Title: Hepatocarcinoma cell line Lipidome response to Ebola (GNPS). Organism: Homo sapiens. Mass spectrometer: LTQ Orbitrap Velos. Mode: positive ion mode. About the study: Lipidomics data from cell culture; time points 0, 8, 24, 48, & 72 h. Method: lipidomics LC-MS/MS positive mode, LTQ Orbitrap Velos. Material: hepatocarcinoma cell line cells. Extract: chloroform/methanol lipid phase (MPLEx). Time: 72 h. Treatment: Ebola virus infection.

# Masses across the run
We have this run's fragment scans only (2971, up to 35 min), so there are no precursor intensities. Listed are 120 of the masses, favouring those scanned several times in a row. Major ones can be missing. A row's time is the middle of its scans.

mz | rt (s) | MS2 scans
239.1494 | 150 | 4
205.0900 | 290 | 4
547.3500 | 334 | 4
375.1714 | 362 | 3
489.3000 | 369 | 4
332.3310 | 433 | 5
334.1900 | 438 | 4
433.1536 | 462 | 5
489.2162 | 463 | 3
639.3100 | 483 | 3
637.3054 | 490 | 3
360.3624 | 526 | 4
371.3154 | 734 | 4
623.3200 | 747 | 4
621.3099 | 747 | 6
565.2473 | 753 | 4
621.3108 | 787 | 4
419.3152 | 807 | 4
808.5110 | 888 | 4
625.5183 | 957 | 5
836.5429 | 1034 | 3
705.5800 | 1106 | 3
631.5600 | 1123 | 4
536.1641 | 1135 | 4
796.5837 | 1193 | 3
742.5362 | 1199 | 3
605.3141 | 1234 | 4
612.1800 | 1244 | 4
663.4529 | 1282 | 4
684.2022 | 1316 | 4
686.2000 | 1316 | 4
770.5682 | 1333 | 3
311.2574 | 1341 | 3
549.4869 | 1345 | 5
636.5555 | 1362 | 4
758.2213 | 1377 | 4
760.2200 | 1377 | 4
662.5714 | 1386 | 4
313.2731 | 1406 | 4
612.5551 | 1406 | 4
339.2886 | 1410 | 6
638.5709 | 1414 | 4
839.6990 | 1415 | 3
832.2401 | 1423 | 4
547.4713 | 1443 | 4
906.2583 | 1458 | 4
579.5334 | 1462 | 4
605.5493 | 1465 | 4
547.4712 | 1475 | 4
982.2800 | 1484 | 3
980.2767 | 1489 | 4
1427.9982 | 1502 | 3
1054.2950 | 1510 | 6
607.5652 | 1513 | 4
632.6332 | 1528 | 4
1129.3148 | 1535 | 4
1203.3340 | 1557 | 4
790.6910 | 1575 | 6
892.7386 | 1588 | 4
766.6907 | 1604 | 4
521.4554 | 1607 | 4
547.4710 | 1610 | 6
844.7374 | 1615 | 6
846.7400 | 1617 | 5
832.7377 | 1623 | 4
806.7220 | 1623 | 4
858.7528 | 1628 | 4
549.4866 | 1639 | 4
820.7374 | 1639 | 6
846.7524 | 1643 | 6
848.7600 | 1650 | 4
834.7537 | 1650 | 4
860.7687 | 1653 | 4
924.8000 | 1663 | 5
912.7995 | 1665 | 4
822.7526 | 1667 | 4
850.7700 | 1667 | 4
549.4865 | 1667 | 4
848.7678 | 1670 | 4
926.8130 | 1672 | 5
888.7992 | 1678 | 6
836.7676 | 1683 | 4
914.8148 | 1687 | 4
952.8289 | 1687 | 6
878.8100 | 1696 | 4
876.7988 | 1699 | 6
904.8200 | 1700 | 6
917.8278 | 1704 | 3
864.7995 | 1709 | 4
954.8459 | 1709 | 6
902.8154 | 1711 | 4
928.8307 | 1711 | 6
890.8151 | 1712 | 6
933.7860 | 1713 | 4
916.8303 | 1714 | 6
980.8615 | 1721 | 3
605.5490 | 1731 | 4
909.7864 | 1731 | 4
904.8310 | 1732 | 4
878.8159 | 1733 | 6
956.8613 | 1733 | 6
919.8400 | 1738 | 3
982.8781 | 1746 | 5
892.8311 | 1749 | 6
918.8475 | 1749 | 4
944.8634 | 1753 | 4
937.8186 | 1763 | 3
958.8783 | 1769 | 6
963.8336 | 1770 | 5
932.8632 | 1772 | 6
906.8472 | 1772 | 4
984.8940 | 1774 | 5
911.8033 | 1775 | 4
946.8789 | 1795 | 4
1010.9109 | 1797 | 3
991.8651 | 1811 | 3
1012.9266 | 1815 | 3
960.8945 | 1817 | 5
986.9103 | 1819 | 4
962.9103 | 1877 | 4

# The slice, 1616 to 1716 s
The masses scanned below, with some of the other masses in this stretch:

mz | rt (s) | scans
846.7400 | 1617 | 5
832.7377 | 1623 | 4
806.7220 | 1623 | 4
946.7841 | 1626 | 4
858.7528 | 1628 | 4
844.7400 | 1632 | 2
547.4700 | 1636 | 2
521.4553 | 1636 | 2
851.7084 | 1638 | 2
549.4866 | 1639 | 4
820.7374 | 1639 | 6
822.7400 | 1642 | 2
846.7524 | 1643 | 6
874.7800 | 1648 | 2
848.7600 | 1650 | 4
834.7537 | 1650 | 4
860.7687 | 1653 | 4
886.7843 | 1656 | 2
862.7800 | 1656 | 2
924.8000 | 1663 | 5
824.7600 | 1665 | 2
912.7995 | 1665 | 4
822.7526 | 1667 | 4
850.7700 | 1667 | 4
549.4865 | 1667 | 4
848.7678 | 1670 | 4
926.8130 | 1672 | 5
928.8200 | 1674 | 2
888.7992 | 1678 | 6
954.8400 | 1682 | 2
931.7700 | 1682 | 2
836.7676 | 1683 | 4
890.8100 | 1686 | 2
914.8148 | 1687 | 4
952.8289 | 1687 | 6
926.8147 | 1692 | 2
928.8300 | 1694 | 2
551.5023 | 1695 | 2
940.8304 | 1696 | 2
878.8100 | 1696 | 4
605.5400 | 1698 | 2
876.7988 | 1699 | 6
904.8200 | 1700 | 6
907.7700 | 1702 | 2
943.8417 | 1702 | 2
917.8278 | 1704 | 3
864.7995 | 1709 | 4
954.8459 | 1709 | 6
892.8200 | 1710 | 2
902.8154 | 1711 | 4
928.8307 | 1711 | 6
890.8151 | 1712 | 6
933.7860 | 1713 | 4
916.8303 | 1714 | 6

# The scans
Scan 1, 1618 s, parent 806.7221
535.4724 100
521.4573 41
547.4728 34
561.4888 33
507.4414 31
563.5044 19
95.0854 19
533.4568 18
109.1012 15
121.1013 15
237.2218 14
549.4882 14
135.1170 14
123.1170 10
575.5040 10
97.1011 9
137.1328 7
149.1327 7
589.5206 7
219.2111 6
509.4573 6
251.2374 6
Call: Lipid: TG 47:2 (C50H92O6, [M+NH4]+).
Annotated peaks: 95.0854 C7H11+ | 97.1011 C7H13+ | 109.1012 C8H13+ | 121.1013 C9H13+ | 123.1170 C9H15+ | 135.1170 C10H15+ | 137.1328 C10H17+ | 149.1327 C11H17+ | 219.2111 C16H27+ | 237.2218 C16H29O+ | 251.2374 C17H31O+ | 507.4414 C32H59O4+ | 509.4573 C32H61O4+ | 521.4573 C33H61O4+ | 533.4568 C34H61O4+ | 535.4724 C34H63O4+ | 547.4728 C35H63O4+ | 549.4882 C35H65O4+ | 561.4888 C36H65O4+ | 563.5044 C36H67O4+ | 575.5040 C37H67O4+ | 589.5206 C38H69O4+

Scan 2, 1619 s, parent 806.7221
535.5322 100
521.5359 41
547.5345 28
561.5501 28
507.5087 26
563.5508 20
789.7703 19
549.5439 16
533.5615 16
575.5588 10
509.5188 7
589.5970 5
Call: Ion formula probably C50H96NO6+. This scan alone may not settle the call.

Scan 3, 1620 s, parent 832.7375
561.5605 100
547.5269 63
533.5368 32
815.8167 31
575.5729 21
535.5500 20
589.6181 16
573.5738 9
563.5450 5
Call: Ion formula C52H98NO6+; adduct and structure open. This scan alone may not settle the call.

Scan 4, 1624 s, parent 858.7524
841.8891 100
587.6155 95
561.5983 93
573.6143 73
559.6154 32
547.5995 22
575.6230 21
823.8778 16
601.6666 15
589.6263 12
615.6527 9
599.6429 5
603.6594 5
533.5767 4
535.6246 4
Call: Ion formula probably C54H100NO6+.

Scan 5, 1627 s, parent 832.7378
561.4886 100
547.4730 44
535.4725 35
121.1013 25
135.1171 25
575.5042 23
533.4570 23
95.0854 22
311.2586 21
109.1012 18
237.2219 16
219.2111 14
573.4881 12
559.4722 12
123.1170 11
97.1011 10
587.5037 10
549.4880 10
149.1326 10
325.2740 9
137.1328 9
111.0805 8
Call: Level 3: TG 49:3 | C52H94O6 | [M+NH4]+. Sum composition; the individual chains are not resolved.
Annotated peaks: 95.0854 C7H11+ | 97.1011 C7H13+ | 109.1012 C8H13+ | 111.0805 C7H11O+ | 121.1013 C9H13+ | 123.1170 C9H15+ | 135.1171 C10H15+ | 137.1328 C10H17+ | 149.1326 C11H17+ | 219.2111 C16H27+ | 237.2219 C16H29O+ | 311.2586 C19H35O3+ | 325.2740 C20H37O3+ | 533.4570 C34H61O4+ | 535.4725 C34H63O4+ | 547.4730 C35H63O4+ | 549.4880 C35H65O4+ | 559.4722 C36H63O4+ | 561.4886 C36H65O4+ | 573.4881 C37H65O4+ | 575.5042 C37H67O4+ | 587.5037 C38H67O4+

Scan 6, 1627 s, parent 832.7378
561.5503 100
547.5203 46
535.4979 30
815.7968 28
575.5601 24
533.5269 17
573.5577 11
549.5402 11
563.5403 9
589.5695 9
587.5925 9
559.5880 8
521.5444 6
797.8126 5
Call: Ion formula probably C52H98NO6+. This scan alone may not settle the call.

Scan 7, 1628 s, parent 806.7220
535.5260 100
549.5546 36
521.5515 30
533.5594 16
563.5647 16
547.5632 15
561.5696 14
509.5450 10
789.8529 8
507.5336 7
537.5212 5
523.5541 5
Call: Ion formula C50H96NO6+; adduct and structure open. This scan alone may not settle the call.

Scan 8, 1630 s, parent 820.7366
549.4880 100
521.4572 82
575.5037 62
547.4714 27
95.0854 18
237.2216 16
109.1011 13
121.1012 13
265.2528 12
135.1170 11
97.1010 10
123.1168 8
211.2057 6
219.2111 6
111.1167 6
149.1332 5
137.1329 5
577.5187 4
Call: Lipid: TG 48:2 (C51H94O6, [M+NH4]+). Only the total of carbons and double bonds is known.
Annotated peaks: 95.0854 C7H11+ | 97.1010 C7H13+ | 109.1011 C8H13+ | 111.1167 C8H15+ | 121.1012 C9H13+ | 123.1168 C9H15+ | 135.1170 C10H15+ | 137.1329 C10H17+ | 149.1332 C11H17+ | 211.2057 C14H27O+ | 219.2111 C16H27+ | 237.2216 C16H29O+ | 265.2528 C18H33O+ | 521.4572 C33H61O4+ | 547.4714 C35H63O4+ | 549.4880 C35H65O4+ | 575.5037 C37H67O4+ | 577.5187 C37H69O4+

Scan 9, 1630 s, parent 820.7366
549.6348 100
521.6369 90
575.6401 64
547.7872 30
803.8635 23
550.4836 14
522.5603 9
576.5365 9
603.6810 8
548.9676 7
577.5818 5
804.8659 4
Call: Ion formula probably C51H98NO6+. This scan alone may not settle the call.

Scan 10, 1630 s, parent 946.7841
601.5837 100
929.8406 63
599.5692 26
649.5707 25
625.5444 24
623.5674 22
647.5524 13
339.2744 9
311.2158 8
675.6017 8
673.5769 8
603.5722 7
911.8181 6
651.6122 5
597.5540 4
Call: Ion formula probably C61H104NO6+.

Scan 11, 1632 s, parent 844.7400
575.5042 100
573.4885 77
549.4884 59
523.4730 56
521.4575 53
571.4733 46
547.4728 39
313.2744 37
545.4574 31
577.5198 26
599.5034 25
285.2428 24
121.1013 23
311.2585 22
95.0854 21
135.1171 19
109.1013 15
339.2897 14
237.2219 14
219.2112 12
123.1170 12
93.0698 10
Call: triacylglycerol; TG 50:4; C53H94O6; [M+NH4]+.
Annotated peaks: 93.0698 C7H9+ | 95.0854 C7H11+ | 109.1013 C8H13+ | 121.1013 C9H13+ | 123.1170 C9H15+ | 135.1171 C10H15+ | 219.2112 C16H27+ | 237.2219 C16H29O+ | 285.2428 C17H33O3+ | 311.2585 C19H35O3+ | 313.2744 C19H37O3+ | 339.2897 C21H39O3+ | 521.4575 C33H61O4+ | 523.4730 C33H63O4+ | 545.4574 C35H61O4+ | 547.4728 C35H63O4+ | 549.4884 C35H65O4+ | 571.4733 C37H63O4+ | 573.4885 C37H65O4+ | 575.5042 C37H67O4+ | 577.5198 C37H69O4+ | 599.5034 C39H67O4+

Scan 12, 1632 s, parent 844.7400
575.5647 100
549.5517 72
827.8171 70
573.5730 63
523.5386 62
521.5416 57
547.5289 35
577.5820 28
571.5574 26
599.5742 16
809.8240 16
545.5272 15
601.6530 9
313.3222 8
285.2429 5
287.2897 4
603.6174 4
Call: Ion formula probably C53H98NO6+. This scan alone may not settle the call.

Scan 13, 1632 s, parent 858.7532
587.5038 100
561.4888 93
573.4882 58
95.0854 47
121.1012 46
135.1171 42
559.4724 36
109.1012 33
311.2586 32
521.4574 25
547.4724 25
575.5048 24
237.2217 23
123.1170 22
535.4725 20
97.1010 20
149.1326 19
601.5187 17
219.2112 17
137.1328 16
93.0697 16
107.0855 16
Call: triacylglycerol; TG 51:4; C54H96O6; [M+NH4]+. Only the total of carbons and double bonds is known.
Annotated peaks: 93.0697 C7H9+ | 95.0854 C7H11+ | 97.1010 C7H13+ | 107.0855 C8H11+ | 109.1012 C8H13+ | 121.1012 C9H13+ | 123.1170 C9H15+ | 135.1171 C10H15+ | 137.1328 C10H17+ | 149.1326 C11H17+ | 219.2112 C16H27+ | 237.2217 C16H29O+ | 311.2586 C19H35O3+ | 521.4574 C33H61O4+ | 535.4725 C34H63O4+ | 547.4724 C35H63O4+ | 559.4724 C36H63O4+ | 561.4888 C36H65O4+ | 573.4882 C37H65O4+ | 575.5048 C37H67O4+ | 587.5038 C38H67O4+ | 601.5187 C39H69O4+

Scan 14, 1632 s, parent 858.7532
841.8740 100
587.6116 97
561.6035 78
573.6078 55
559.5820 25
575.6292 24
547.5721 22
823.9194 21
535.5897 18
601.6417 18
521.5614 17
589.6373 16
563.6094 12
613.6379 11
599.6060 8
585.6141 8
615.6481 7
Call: Ion formula probably C54H100NO6+.

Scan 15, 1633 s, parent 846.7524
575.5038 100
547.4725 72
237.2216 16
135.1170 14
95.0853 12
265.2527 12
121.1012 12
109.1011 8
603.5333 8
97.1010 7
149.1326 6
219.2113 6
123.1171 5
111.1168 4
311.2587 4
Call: [M+NH4]+ of TG 50:3, C53H96O6 (rule-based lipid annotation). Sum composition; the individual chains are not resolved.
Annotated peaks: 95.0853 C7H11+ | 97.1010 C7H13+ | 109.1011 C8H13+ | 111.1168 C8H15+ | 121.1012 C9H13+ | 123.1171 C9H15+ | 135.1170 C10H15+ | 149.1326 C11H17+ | 219.2113 C16H27+ | 237.2216 C16H29O+ | 265.2527 C18H33O+ | 311.2587 C19H35O3+ | 547.4725 C35H63O4+ | 575.5038 C37H67O4+ | 603.5333 C39H71O4+

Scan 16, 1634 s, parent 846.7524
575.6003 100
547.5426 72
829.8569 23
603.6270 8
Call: Ion formula C53H100NO6+; adduct and structure open. Class: Glycerolipids. This scan alone may not settle the call.

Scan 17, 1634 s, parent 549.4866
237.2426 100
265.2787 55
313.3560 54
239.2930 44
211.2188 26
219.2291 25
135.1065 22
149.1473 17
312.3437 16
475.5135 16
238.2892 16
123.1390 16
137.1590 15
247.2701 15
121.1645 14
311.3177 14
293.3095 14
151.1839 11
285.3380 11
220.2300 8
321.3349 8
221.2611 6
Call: Ion formula probably C35H65O4+. This scan alone may not settle the call. Some main peaks are unassigned, so the spectrum may be mixed.

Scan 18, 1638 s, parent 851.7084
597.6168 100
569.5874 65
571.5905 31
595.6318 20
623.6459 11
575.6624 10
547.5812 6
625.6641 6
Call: C53H96NaO6+; most likely C53H96O6 as [M+Na]+. No structure assigned. Class: Glycerolipids. This scan alone may not settle the call.
Annotated peaks: 547.5812 C38H75O+ | 569.5874 C37H77O3+ | 597.6168 C39H81O3+

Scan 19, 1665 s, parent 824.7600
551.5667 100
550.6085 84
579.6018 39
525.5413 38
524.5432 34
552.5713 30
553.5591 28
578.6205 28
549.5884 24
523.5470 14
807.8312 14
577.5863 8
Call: Ion formula probably C51H100NO6+. The selected precursor is its M+2 isotope peak.

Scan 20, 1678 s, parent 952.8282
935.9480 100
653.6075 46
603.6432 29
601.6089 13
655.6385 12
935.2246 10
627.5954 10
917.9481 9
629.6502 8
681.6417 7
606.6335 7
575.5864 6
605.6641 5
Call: Ion formula probably C61H110NO6+. This scan alone may not settle the call.

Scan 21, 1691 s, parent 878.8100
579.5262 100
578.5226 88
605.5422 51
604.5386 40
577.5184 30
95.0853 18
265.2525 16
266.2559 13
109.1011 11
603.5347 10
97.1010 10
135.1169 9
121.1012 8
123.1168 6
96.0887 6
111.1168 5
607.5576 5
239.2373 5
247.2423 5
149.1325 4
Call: Ion formula probably C55H106NO6+. The selected precursor is its M+2 isotope peak.

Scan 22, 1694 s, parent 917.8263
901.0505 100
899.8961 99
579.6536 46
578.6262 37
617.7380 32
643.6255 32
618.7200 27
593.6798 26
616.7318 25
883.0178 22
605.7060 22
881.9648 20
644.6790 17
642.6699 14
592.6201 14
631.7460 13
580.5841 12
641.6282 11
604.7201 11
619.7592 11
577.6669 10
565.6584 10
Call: Ion formula probably C57H109N2O6+. Another ion of the same compound would help confirm this.

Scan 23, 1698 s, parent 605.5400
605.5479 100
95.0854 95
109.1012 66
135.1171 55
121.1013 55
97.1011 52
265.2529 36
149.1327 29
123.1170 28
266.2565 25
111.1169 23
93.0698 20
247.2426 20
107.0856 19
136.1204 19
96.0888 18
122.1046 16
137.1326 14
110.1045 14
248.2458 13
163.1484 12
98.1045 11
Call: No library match. Formula candidates: C41H69N2O+, score 0.16. Small ions: 163.1484 C12H19+, 149.1327 C11H17+, 137.1326 C10H17+, 135.1171 C10H15+, 123.1170 C9H15+, 121.1013 C9H13+, 111.1169 C8H15+, 109.1012 C8H13+, 107.0856 C8H11+, 97.1011 C7H13+, 95.0854 C7H11+, 93.0698 C7H9+.

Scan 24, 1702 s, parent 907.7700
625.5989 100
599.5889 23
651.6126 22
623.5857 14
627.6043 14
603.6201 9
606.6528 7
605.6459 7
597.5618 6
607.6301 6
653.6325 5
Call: Ion formula C57H104NaO6+; adduct and structure open. This scan alone may not settle the call.

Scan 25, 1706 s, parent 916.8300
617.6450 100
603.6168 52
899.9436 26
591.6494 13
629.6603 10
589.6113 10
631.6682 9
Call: Ion formula probably C58H110NO6+. This scan alone may not settle the call.

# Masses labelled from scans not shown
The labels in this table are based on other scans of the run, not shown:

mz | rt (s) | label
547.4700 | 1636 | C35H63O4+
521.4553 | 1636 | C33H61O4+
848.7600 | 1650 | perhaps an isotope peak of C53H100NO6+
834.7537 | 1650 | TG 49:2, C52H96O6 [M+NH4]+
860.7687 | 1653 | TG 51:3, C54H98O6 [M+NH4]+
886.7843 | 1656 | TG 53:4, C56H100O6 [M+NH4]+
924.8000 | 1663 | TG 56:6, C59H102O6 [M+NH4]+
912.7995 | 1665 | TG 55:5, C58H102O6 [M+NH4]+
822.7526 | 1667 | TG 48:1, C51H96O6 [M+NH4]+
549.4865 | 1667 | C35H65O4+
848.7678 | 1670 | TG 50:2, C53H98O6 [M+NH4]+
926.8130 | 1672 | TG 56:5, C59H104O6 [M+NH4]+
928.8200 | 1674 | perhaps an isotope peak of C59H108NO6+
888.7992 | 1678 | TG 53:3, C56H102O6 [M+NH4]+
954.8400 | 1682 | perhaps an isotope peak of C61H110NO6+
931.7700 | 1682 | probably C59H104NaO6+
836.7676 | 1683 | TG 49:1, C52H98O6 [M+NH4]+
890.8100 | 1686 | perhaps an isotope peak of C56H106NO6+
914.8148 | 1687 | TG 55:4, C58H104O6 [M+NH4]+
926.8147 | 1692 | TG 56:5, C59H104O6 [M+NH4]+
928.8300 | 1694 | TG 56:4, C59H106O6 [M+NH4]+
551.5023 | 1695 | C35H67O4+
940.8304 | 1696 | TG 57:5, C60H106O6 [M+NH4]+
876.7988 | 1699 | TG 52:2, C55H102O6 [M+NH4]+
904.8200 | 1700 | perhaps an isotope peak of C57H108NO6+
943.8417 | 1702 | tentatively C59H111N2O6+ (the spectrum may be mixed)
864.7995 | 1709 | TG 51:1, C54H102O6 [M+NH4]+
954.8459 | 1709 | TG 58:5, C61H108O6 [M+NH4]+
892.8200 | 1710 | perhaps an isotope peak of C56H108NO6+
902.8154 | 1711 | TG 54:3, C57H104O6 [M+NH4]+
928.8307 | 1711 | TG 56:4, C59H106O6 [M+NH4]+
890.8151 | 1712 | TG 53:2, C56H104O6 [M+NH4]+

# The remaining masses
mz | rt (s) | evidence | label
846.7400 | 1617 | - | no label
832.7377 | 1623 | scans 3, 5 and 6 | TG 49:3, C52H94O6 [M+NH4]+
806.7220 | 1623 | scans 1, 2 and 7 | TG 47:2, C50H92O6 [M+NH4]+
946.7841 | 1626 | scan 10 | tentatively C61H104NO6+
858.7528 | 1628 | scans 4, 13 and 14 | TG 51:4, C54H96O6 [M+NH4]+
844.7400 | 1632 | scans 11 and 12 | TG 50:4, C53H94O6 [M+NH4]+
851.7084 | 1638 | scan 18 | probably C53H96O6 [M+Na]+
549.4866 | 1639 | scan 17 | tentatively C35H65O4+ (the spectrum may be mixed)
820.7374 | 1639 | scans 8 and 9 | TG 48:2, C51H94O6 [M+NH4]+
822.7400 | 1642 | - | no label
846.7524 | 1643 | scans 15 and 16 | TG 50:3, C53H96O6 [M+NH4]+
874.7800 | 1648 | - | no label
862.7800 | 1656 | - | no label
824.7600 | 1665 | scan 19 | perhaps an isotope peak of C51H100NO6+
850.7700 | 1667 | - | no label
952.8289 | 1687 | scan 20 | tentatively C61H110NO6+
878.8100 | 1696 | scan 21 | perhaps an isotope peak of C55H106NO6+
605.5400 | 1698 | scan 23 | no label
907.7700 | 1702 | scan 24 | probably C57H104NaO6+
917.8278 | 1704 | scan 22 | tentatively C57H109N2O6+
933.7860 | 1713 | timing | probably [M+Na]+ of the molecule that gives 928.8307 (TG 56:4)
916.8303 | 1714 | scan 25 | tentatively C58H110NO6+

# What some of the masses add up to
- At 1711 s, 2 masses probably come from one molecule, TG 56:4 (C59H106O6): 928.8307 [M+NH4]+ and 933.7860 [M+Na]+.